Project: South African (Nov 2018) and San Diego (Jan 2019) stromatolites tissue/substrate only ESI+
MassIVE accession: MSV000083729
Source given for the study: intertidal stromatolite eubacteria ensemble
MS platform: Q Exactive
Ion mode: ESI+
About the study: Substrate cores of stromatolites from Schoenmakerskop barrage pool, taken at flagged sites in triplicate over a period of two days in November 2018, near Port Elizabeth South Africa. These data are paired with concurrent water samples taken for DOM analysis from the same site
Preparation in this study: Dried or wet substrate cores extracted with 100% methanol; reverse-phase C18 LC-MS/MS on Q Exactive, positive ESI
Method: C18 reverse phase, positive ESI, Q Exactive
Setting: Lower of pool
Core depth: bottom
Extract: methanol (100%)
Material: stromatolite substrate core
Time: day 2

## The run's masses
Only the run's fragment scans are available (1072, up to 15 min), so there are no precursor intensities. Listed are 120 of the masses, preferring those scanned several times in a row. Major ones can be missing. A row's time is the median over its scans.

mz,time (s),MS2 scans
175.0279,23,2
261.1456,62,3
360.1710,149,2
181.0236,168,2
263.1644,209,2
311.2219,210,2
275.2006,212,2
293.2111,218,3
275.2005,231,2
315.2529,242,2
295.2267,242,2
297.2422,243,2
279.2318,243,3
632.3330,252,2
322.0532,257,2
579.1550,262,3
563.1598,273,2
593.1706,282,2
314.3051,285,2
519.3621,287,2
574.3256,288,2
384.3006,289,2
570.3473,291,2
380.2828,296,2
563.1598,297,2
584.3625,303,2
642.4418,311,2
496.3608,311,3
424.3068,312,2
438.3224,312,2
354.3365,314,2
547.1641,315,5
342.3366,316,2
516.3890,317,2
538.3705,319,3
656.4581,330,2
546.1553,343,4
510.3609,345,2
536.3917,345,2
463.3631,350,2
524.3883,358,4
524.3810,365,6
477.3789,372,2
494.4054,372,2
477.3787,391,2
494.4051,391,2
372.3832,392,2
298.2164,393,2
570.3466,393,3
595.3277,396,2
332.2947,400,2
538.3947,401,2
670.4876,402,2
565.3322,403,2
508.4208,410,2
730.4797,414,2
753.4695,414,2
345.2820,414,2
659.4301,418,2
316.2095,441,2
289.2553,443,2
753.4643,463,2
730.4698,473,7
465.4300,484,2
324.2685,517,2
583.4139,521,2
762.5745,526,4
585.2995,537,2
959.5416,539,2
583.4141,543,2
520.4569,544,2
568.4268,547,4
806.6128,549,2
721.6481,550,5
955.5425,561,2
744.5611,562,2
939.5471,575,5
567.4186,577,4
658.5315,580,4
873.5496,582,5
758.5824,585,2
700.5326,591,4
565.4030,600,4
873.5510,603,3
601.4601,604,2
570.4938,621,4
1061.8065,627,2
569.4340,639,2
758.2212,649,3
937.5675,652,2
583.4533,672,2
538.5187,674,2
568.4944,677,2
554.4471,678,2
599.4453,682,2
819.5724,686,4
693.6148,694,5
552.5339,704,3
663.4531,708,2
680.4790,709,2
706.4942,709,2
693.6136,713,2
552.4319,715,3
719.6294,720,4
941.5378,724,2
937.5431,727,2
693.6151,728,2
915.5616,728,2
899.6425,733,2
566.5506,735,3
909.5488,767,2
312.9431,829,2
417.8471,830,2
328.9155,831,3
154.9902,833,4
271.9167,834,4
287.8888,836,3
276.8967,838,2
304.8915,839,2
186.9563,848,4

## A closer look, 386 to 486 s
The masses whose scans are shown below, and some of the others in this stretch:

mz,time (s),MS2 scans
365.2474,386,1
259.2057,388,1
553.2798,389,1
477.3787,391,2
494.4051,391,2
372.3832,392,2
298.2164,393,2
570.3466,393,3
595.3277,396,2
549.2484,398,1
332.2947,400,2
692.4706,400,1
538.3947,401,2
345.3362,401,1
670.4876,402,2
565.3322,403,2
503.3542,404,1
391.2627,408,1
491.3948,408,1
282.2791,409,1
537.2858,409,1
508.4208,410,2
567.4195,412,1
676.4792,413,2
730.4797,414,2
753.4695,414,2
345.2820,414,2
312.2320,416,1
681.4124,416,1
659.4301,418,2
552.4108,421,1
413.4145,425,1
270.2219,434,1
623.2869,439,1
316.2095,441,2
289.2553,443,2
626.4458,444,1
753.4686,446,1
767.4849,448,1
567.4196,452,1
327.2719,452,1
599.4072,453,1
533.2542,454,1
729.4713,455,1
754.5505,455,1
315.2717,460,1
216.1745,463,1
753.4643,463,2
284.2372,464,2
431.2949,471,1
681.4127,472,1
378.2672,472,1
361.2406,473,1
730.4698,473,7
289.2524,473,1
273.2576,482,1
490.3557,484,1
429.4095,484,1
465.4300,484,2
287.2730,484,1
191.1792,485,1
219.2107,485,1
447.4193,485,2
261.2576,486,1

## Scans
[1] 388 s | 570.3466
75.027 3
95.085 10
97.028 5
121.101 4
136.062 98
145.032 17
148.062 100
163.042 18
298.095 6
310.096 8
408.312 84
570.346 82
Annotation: Fragments with one fitting formula: 148.062 C6H6N5+, 136.062 C5H6N5+, 95.085 C7H11+. Commonly read as 136.062 (protonated adenine), though other structures fit.

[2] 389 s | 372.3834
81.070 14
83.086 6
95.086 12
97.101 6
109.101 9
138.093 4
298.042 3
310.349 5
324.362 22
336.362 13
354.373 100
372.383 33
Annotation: Ion C23H50NO2+, likely [M+H]+ of C23H49NO2; structure open.
Annotated peaks: 372.383: C23H50NO2+ precursor | 354.373: C23H48NO+ loss of H2O | 336.362: C23H46N+ loss of 2 H2O | 324.362: C22H46N+ loss of CH4O2 | 109.101: C8H13+ | 97.101: C7H13+ | 95.086: C7H11+ | 83.086: C6H11+ | 81.070: C6H9+

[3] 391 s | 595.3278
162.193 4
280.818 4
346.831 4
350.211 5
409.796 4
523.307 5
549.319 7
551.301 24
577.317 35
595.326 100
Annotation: Ion C36H43N4O4+, likely [M+H]+ of C36H42N4O4; structure open. Likely class: Tetrapyrroles and derivatives.
Annotated peaks: 595.326: C36H43N4O4+ precursor | 577.317: C36H41N4O3+ loss of H2O | 551.301: C34H39N4O3+ loss of C2H4O | 523.307: C33H39N4O2+ loss of C3H4O2 | 350.211: C23H28NO2+
Structure candidates for C36H42N4O4 [M+H]+, most likely first: CCCC1=C(C)c2cc3[nH]c(c(C)c4nc(c5c6[nH]c(cc1n2)c(CC)c6C(O)=C5)C(CCC(=O)O)C4C)c(C)c3C(C)O (0.07) | CCC1=C(C)c2cc3[nH]c(c(C)c4nc(c5c6[nH]c(cc1n2)c(CC)c6C(=O)C5)C(CCC(=O)OC)C4C)c(C)c3C(C)O (0.03) | something else (0.90)

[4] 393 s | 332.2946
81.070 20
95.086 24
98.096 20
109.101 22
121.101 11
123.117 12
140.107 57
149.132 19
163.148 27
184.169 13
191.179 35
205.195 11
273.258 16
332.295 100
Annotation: Ion C22H38NO+, likely [M+H]+ of C22H37NO; structure open.
Annotated peaks: 332.295: C22H38NO+ precursor | 273.258: C20H33+ loss of C2H5NO | 205.195: C15H25+ | 191.179: C14H23+ | 184.169: C11H22NO+ | 163.148: C12H19+ | 149.132: C11H17+ | 140.107: C8H14NO+ | 123.117: C9H15+ | 121.101: C9H13+ | 109.101: C8H13+ | 98.096: C6H12N+ | 95.086: C7H11+ | 81.070: C6H9+
Structure candidates for C22H37NO [M+H]+, most likely first: CC(=O)NCC=C(C)CCC=C(C)CCC=C(C)CCC=C(C)C (0.22) | something else (0.78)

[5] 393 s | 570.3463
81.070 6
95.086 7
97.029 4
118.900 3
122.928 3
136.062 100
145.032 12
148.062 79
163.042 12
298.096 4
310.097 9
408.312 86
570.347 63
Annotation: Fragments with one fitting formula: 148.062 C6H6N5+, 136.062 C5H6N5+, 95.086 C7H11+, 81.070 C6H9+. Commonly read as 136.062 (protonated adenine), though other structures fit.

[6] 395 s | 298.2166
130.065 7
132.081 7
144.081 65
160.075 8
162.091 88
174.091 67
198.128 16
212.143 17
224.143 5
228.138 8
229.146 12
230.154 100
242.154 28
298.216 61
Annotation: Ion C20H28NO+, likely [M+H]+ of C20H27NO; structure open.
Annotated peaks: 298.216: C20H28NO+ precursor | 242.154: C16H20NO+ loss of C4H8 | 230.154: C15H20NO+ loss of C5H8 | 229.146: C15H19NO+• | 228.138: C15H18NO+ loss of C5H10 | 224.143: C16H18N+ loss of C4H10O | 212.143: C15H18N+ loss of C5H10O | 198.128: C14H16N+ | 174.091: C11H12NO+ | 162.091: C10H12NO+ | 160.075: C10H10NO+ | 144.081: C10H10N+ | 132.081: C9H10N+ | 130.065: C9H8N+

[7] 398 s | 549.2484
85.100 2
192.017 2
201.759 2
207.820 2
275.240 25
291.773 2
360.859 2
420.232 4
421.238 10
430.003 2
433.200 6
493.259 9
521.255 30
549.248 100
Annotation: Losses from the precursor: CO to 521.255. Fragments with one fitting formula: 85.100 C6H13+.

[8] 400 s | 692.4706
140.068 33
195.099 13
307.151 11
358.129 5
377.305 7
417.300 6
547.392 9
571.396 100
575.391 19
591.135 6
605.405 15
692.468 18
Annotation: Tentative composition C37H67NNaO9+.
Annotated peaks: 692.468: C37H67NNaO9+ precursor | 605.405: C35H57O8+ | 575.391: C32H56NaO7+ | 571.396: C33H56NaO6+ | 417.300: C26H41O4+ | 377.305: C24H41O3+ | 307.151: C15H24NaO5+ | 195.099: C9H16NaO3+ | 140.068: C5H11NNaO2+

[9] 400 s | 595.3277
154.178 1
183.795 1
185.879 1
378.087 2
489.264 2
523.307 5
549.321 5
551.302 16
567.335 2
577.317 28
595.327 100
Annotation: Ion C36H43N4O4+, likely [M+H]+ of C36H42N4O4; structure open.
Annotated peaks: 595.327: C36H43N4O4+ precursor | 577.317: C36H41N4O3+ loss of H2O | 567.335: C35H43N4O3+ loss of CO | 551.302: C34H39N4O3+ loss of C2H4O | 549.321: C35H41N4O2+ loss of CH2O2 | 523.307: C33H39N4O2+ loss of C3H4O2 | 489.264: C32H33N4O+
Structure candidates for C36H42N4O4 [M+H]+, most likely first: CCCC1=C(C)c2cc3[nH]c(c(C)c4nc(c5c6[nH]c(cc1n2)c(CC)c6C(O)=C5)C(CCC(=O)O)C4C)c(C)c3C(C)O (0.07) | CCC1=C(C)c2cc3[nH]c(c(C)c4nc(c5c6[nH]c(cc1n2)c(CC)c6C(=O)C5)C(CCC(=O)OC)C4C)c(C)c3C(C)O (0.03) | something else (0.90)

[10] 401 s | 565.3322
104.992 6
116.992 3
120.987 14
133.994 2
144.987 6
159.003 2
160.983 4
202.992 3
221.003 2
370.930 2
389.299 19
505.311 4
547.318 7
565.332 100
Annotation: Losses from the precursor: C2H4O2 to 505.311, C6H8O6 to 389.299.

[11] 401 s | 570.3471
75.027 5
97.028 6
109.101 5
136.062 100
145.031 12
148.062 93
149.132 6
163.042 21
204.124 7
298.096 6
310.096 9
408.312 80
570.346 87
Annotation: Fragments with one fitting formula: 149.132 C11H17+, 148.062 C6H6N5+, 136.062 C5H6N5+, 109.101 C8H13+, 97.028 C5H5O2+. Commonly read as 136.062 (protonated adenine), though other structures fit.

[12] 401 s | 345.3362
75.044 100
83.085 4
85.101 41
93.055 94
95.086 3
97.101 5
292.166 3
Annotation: [M+H]+ of C21H44O3. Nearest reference: MG O-18:0; the fit is partial.
Annotated peaks: 97.101: C7H13+ | 95.086: C7H11+ | 93.055: C3H9O3+ | 85.101: C6H13+ | 83.085: C6H11+ | 75.044: C3H7O2+

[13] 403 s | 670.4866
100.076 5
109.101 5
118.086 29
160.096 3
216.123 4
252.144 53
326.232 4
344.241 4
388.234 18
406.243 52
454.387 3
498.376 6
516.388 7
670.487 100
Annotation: Fragments with one fitting formula: 118.086 C5H12NO2+, 109.101 C8H13+, 100.076 C5H10NO+. Ranked ion formulas (unconfirmed): C37H68NO9+ 0.20.

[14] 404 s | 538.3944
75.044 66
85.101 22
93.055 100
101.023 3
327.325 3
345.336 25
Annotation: Ion C27H56NO9+, likely [M+NH4]+ of C27H52O9; structure open. Likely class: Organooxygen compounds.
Annotated peaks: 345.336: C21H45O3+ | 93.055: C3H9O3+ | 85.101: C6H13+ | 75.044: C3H7O2+
Structure candidates for C27H52O9 [M+NH4]+, most likely first: CCCCCCCCCCCCCCCCCCOCC(O)COC1OC(C(=O)O)C(O)C(O)C1O (in silico) (0.14) | CCCCCCCCCCCCCCCCCCOCC(CO)OC1OC(C(=O)O)C(O)C(O)C1O (in silico) (0.03) | something else (0.83)

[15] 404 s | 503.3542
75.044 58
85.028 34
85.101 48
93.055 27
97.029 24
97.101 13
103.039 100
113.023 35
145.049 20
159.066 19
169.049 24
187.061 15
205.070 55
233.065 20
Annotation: Fragments with one fitting formula: 113.023 C5H5O3+, 103.039 C4H7O3+, 97.101 C7H13+, 97.029 C5H5O2+, 93.055 C3H9O3+, 85.101 C6H13+, 85.028 C4H5O2+, 75.044 C3H7O2+.

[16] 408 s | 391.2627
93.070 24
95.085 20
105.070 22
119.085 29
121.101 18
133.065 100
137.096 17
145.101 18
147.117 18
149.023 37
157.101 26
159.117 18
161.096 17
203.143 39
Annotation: Tentative composition C27H35O2+.
Annotated peaks: 203.143: C14H19O+ | 161.096: C11H13O+ | 159.117: C12H15+ | 157.101: C12H13+ | 147.117: C11H15+ | 145.101: C11H13+ | 137.096: C9H13O+ | 133.065: C9H9O+ | 121.101: C9H13+ | 119.085: C9H11+ | 105.070: C8H9+ | 95.085: C7H11+ | 93.070: C7H9+
Structure candidates for C27H34O2 [M+H]+, most likely first: CC(C=CC=O)=CC=CC=C(C)C=CC=C(C)C=CC1=C(C)C(=O)CCC1(C)C (in silico) (0.21) | something else (0.79)

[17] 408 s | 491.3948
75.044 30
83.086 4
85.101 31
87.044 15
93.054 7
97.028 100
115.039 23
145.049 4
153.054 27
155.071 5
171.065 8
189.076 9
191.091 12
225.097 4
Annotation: Composition C27H55O7+; not identified further.
Annotated peaks: 225.097: C8H17O7+ | 191.091: C8H15O5+ | 189.076: C8H13O5+ | 171.065: C8H11O4+ | 155.071: C8H11O3+ | 153.054: C8H9O3+ | 145.049: C6H9O4+ | 115.039: C5H7O3+ | 97.028: C5H5O2+ | 93.054: C3H9O3+ | 87.044: C4H7O2+ | 85.101: C6H13+ | 75.044: C3H7O2+

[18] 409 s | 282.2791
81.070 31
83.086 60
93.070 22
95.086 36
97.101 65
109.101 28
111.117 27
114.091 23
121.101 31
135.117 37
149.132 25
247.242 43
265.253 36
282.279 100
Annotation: A weak lead: FA 18:1 amide, C18H35NO, [M+H]+.
Annotated peaks: 282.279: C18H36NO+ precursor | 265.253: C18H33O+ loss of NH3 | 247.242: C18H31+ loss of H2O + NH3 | 149.132: C11H17+ | 135.117: C10H15+ | 121.101: C9H13+ | 114.091: C6H12NO+ | 111.117: C8H15+ | 109.101: C8H13+ | 97.101: C7H13+ | 95.086: C7H11+ | 93.070: C7H9+ | 83.086: C6H11+ | 81.070: C6H9+

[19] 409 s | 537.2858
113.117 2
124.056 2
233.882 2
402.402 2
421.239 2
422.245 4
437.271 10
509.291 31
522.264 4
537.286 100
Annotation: Ion C33H37N4O3+, likely [M+H]+ of C33H36N4O3; structure open. Likely class: Tetrapyrroles and derivatives.
Annotated peaks: 537.286: C33H37N4O3+ precursor | 522.264: C32H34N4O3+• | 509.291: C32H37N4O2+ loss of CO | 422.245: C28H30N4+• | 421.239: C28H29N4+
Structure candidates for C33H36N4O3 [M+H]+, most likely first: C=Cc1c(C)c2[nH]c1=CC1=NC(=Cc3[nH]c4c(c3C)C(=O)OC(=O)C4C3N=C(C=2)C(C)C3CCC)C(CC)=C1C (0.13) | C=Cc1c(C)c2cc3nc(c(C)c4nc(cc5[nH]c(cc1[nH]2)c(C)c5CC)C(C)=C4)C(CCC(=O)OC=O)C3C (0.10) | C=Cc1c2[nH]c(c1C)C=C1NC(=C3CC(=O)OC(=O)c4c3[nH]c(c4C)C=c3[nH]c(c(C)c3CC)=C2)C(CC)C1C (0.04) | something else (0.73)

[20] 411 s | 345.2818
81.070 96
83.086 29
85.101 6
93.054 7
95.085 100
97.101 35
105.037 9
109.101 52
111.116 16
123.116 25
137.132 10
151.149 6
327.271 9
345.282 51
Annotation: Level 4: C20H40O2S | [M+H]+.
Annotated peaks: 345.282: C20H41O2S+ precursor | 327.271: C20H39OS+ loss of H2O | 151.149: C11H19+ | 137.132: C10H17+ | 123.116: C9H15+ | 111.116: C8H15+ | 109.101: C8H13+ | 105.037: C4H9OS+ | 97.101: C7H13+ | 95.085: C7H11+ | 85.101: C6H13+ | 83.086: C6H11+ | 81.070: C6H9+

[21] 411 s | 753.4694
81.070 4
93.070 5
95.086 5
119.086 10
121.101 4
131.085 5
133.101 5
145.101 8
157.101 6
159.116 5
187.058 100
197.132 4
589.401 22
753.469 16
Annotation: Ion C46H66NaO7+, likely [M+Na]+ of C46H66O7; structure open.
Annotated peaks: 753.469: C46H66NaO7+ precursor | 589.401: C40H54NaO2+ | 187.058: C6H12NaO5+ | 159.116: C12H15+ | 157.101: C12H13+ | 145.101: C11H13+ | 133.101: C10H13+ | 131.085: C10H11+ | 121.101: C9H13+ | 119.086: C9H11+ | 95.086: C7H11+ | 93.070: C7H9+
Structure candidates for C46H66O7 [M+Na]+, most likely first: Myxoxanthophyll, CC(C=CC=C(C)C=CC=C(C)C=CC(OC1OC(C)C(O)C(O)C1O)C(C)(C)O)=CC=CC=C(C)C=CC=C(C)C=CC1=C(C)CC(O)CC1(C)C (0.16) | something else (0.84)

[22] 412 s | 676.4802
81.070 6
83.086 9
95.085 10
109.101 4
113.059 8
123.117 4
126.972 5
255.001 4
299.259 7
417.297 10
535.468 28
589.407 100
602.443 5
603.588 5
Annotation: Fragments with one fitting formula: 95.085 C7H11+, 83.086 C6H11+, 81.070 C6H9+.

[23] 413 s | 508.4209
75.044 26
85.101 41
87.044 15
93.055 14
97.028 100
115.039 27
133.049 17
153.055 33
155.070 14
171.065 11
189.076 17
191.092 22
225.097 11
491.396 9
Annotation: Ion C27H58NO7+, likely [M+NH4]+ of C27H54O7; structure open.
Annotated peaks: 225.097: C8H17O7+ | 191.092: C8H15O5+ | 189.076: C8H13O5+ | 171.065: C8H11O4+ | 155.070: C8H11O3+ | 153.055: C8H9O3+ | 133.049: C5H9O4+ | 115.039: C5H7O3+ | 97.028: C5H5O2+ | 93.055: C3H9O3+ | 87.044: C4H7O2+ | 85.101: C6H13+ | 75.044: C3H7O2+

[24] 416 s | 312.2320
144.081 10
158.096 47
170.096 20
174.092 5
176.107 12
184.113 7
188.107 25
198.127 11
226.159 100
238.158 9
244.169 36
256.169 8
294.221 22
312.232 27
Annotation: Composition C21H30NO+; not identified further.
Annotated peaks: 312.232: C21H30NO+ precursor | 294.221: C21H28N+ loss of H2O | 256.169: C17H22NO+ loss of C4H8 | 244.169: C16H22NO+ loss of C5H8 | 238.158: C17H20N+ loss of C4H10O | 226.159: C16H20N+ loss of C5H10O | 198.127: C14H16N+ | 188.107: C12H14NO+ | 184.113: C13H14N+ | 176.107: C11H14NO+ | 174.092: C11H12NO+ | 170.096: C12H12N+ | 158.096: C11H12N+ | 144.081: C10H10N+

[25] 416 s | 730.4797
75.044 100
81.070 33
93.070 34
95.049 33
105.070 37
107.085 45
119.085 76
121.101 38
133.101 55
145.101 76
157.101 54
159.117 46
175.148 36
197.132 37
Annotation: Fragments with one fitting formula: 159.117 C12H15+, 157.101 C12H13+, 145.101 C11H13+, 133.101 C10H13+, 121.101 C9H13+, 119.085 C9H11+, 107.085 C8H11+, 105.070 C8H9+, 95.049 C6H7O+, 93.070 C7H9+, 81.070 C6H9+, 75.044 C3H7O2+. Ranked ion formulas (unconfirmed): C42H69NO7P+ 0.39.

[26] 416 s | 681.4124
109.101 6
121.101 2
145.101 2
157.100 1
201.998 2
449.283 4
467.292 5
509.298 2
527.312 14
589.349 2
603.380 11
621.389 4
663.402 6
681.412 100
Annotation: [M+Na]+ of C42H58O6; best candidate, uncertain: Fucoxanthin, CC(=O)OC1CC(C)(C)C(=C=CC(C)=CC=CC(C)=CC=CC=C(C)C=CC=C(C)C(=O)CC23OC2(C)CC(O)CC3(C)C)C(C)(O)C1.
Annotated peaks: 681.412: C42H58NaO6+ precursor | 663.402: C42H56NaO5+ loss of H2O | 621.389: C40H54NaO4+ loss of C2H4O2 | 603.380: C40H52NaO3+ loss of C2H6O3 | 589.349: C35H50NaO6+ loss of C7H8 | 527.312: C33H44NaO4+ | 467.292: C31H40NaO2+ | 157.100: C12H13+ | 145.101: C11H13+ | 121.101: C9H13+ | 109.101: C8H13+
Structure candidates for C42H58O6 [M+Na]+, most likely first: Fucoxanthin, CC(=O)OC1CC(C)(C)C(=C=CC(C)=CC=CC(C)=CC=CC=C(C)C=CC=C(C)C(=O)CC23OC2(C)CC(O)CC3(C)C)C(C)(O)C1 (0.67) | something else (0.33)

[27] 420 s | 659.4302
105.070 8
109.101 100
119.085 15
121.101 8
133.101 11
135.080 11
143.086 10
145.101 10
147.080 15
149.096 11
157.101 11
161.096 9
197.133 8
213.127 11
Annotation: Comes out with scan 26, and together they fit one molecule, C42H58O6, as [M+Na]+ there and [M+H]+ here. [M+H]+ of Fucoxanthin (C42H58O6); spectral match. CC(=O)OC1CC(C)(C)C(=C=CC(C)=CC=CC(C)=CC=CC=C(C)C=CC=C(C)C(=O)CC23OC2(C)CC(O)CC3(C)C)C(C)(O)C1.
Annotated peaks: 213.127: C15H17O+ | 197.133: C15H17+ | 161.096: C11H13O+ | 157.101: C12H13+ | 149.096: C10H13O+ | 147.080: C10H11O+ | 145.101: C11H13+ | 143.086: C11H11+ | 135.080: C9H11O+ | 133.101: C10H13+ | 121.101: C9H13+ | 119.085: C9H11+ | 109.101: C8H13+ | 105.070: C8H9+

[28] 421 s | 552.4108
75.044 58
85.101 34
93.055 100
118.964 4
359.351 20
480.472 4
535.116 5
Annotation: Ranked ion formulas (unconfirmed): C28H58NO9+ 0.83. If C28H58NO9+: peaks explained: 359.351 C22H47O3+, 93.055 C3H9O3+, 85.101 C6H13+, 75.044 C3H7O2+.

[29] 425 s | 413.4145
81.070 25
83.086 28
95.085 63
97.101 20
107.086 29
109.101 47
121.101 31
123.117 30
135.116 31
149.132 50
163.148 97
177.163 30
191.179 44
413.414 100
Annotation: Composition C30H53+; not identified further.
Annotated peaks: 413.414: C30H53+ precursor | 191.179: C14H23+ | 177.163: C13H21+ | 163.148: C12H19+ | 149.132: C11H17+ | 135.116: C10H15+ | 123.117: C9H15+ | 121.101: C9H13+ | 109.101: C8H13+ | 107.086: C8H11+ | 97.101: C7H13+ | 95.085: C7H11+ | 83.086: C6H11+ | 81.070: C6H9+

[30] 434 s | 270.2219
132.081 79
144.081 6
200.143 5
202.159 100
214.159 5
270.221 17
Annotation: Ion C19H28N+, likely [M+H]+ of C19H27N; structure open.
Annotated peaks: 270.221: C19H28N+ precursor | 214.159: C15H20N+ loss of C4H8 | 202.159: C14H20N+ loss of C5H8 | 200.143: C14H18N+ loss of C5H10 | 144.081: C10H10N+ | 132.081: C9H10N+

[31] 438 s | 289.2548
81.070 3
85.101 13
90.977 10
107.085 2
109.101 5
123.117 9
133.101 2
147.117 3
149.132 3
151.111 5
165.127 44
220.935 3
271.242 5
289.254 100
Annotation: Fragments with one fitting formula: 85.101 C6H13+, 81.070 C6H9+.

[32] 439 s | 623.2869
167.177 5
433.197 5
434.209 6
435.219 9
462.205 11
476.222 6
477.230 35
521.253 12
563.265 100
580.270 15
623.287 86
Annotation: Ion C36H39N4O6+, likely [M+H]+ of C36H38N4O6; structure open.
Annotated peaks: 623.287: C36H39N4O6+ precursor | 563.265: C34H35N4O4+ loss of C2H4O2 | 521.253: C32H33N4O3+ | 476.222: C32H30NO3+
Structure candidates for C36H38N4O6 [M+H]+, most likely first: COC(=O)CCC1=C(C)C2=NC1=CC1=NC(=CC3=NC(=Cc4[nH]c(c(=C(C)O)c4C)=C2)C(C(C)=O)=C3C)C(C)=C1CCC(=O)OC (0.23) | CC=C1c2cc3[nH]c4c(c3C)C(=O)C(C(=O)OC)c4c3nc(cc4[nH]c(cc(n2)C1C)c(C(C)=O)c4C)C(C)C3CCC(=O)OC (0.08) | COC(=O)CCC1=C(C)c2cc3nc(cc4[nH]c(cc5[nH]c(cc1n2)c(CCC(=O)OC)c5C)c(CC=O)c4C)C(CC=O)=C3C (0.06) | something else (0.63)

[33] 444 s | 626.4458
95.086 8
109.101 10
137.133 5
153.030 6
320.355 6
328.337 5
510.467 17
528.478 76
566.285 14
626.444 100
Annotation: Fragments with one fitting formula: 109.101 C8H13+, 95.086 C7H11+.

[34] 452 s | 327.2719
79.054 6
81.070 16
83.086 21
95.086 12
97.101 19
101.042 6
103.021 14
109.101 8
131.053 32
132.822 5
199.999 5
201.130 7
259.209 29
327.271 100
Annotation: Losses from the precursor: C5H8 to 259.209. Fragments with one fitting formula: 109.101 C8H13+, 97.101 C7H13+, 95.086 C7H11+, 83.086 C6H11+, 81.070 C6H9+, 79.054 C6H7+. Ranked ion formulas (unconfirmed): C20H39OS+ 0.20.

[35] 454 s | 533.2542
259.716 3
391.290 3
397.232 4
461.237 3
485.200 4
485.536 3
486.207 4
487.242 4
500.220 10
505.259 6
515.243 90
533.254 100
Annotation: Ion C33H33N4O3+, likely [M+H]+ of C33H32N4O3; structure open.
Annotated peaks: 533.254: C33H33N4O3+ precursor | 515.243: C33H31N4O2+ loss of H2O | 505.259: C32H33N4O2+ loss of CO | 500.220: C32H28N4O2+•

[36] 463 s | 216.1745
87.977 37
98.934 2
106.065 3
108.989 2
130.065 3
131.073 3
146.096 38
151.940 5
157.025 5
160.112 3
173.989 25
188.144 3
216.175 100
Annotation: Tentative composition C15H22N+.

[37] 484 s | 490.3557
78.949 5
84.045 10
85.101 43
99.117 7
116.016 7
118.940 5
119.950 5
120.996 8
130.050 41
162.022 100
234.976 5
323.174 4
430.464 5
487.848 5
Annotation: Ranked ion formulas (unconfirmed): C26H52NO5S+ 0.70. If C26H52NO5S+: assigned product ions: 162.022 C5H8NO3S+, 130.050 C5H8NO3+, 120.996 C3H5O3S+, 116.016 C4H6NOS+, 99.117 C7H15+, 85.101 C6H13+, 84.045 C4H6NO+.

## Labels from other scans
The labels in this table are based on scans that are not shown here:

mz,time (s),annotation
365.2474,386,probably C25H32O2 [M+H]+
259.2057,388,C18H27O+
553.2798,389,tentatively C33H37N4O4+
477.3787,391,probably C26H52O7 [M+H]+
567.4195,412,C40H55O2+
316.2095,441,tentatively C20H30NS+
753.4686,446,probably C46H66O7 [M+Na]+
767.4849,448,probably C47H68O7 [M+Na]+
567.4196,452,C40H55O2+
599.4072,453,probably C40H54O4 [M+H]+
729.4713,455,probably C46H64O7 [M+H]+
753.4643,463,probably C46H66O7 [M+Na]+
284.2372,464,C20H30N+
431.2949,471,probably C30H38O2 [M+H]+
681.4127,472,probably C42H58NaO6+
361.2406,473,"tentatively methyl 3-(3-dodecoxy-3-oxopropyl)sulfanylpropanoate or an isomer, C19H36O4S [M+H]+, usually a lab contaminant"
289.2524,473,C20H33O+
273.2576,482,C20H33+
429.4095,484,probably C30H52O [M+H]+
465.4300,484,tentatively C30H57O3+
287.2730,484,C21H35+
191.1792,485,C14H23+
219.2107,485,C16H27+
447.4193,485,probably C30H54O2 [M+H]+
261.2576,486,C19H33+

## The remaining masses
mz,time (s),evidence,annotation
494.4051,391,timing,probably [M+NH4]+ of the molecule that gives 477.3787 (C26H52O7)
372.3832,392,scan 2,probably C23H49NO2 [M+H]+
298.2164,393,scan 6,probably C20H27NO [M+H]+
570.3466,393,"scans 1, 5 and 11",unknown
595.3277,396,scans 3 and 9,probably C36H42N4O4 [M+H]+
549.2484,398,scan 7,unknown
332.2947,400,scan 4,probably C22H37NO [M+H]+
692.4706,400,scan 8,tentatively C37H67NNaO9+
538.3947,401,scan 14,probably C27H52O9 [M+NH4]+
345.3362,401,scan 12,"tentatively MG O-18:0 or an isomer, C21H44O3 [M+H]+"
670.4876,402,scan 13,unknown
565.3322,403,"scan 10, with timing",probably [M+2Na-H]+ of the molecule that gives 538.3947 (C27H52O9)
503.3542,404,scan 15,unknown
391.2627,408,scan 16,tentatively C27H35O2+
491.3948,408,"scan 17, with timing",probably [M+H]+ of the molecule that gives 508.4208 (C27H54O7)
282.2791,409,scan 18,"tentatively FA 18:1 amide, C18H35NO [M+H]+, usually a lab contaminant"
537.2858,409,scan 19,probably C33H36N4O3 [M+H]+
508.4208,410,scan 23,probably C27H54O7 [M+NH4]+
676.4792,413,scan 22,unknown
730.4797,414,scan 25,unknown
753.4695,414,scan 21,probably C46H66O7 [M+Na]+
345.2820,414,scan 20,probably C20H40O2S [M+H]+
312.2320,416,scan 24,C21H30NO+
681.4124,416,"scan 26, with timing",probably [M+Na]+ of the molecule that gives 659.4301 (putatively Fucoxanthin)
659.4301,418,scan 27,"putatively Fucoxanthin, C42H58O6 [M+H]+"
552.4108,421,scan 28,unknown
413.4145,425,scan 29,C30H53+
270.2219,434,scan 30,probably C19H27N [M+H]+
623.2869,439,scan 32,probably C36H38N4O6 [M+H]+
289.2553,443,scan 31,unknown
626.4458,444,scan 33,unknown
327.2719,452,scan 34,unknown
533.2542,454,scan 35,probably C33H32N4O3 [M+H]+
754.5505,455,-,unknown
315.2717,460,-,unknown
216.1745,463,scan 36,tentatively C15H22N+
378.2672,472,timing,"probably [M+NH4]+ of the molecule that gives 361.2406 (C19H36O4S), usually a lab contaminant"
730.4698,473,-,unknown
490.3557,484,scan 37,unknown

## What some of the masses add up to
- At 391 s, 2 masses probably come from one molecule, C26H52O7: 477.3787 [M+H]+ and 494.4051 [M+NH4]+.
- At 401 s, 2 masses probably come from one molecule, C27H52O9: 538.3947 [M+NH4]+ and 565.3322 [M+2Na-H]+.
- At 410 s, 2 masses probably come from one molecule, C27H54O7: 508.4208 [M+NH4]+ and 491.3948 [M+H]+.
- At 418 s, 2 masses probably come from one molecule, putatively Fucoxanthin (C42H58O6): 659.4301 [M+H]+ and 681.4124 [M+Na]+.
- At 473 s, 2 masses probably come from one molecule, tentatively methyl 3-(3-dodecoxy-3-oxopropyl)sulfanylpropanoate or an isomer (C19H36O4S), usually a lab contaminant: 361.2406 [M+H]+ and 378.2672 [M+NH4]+.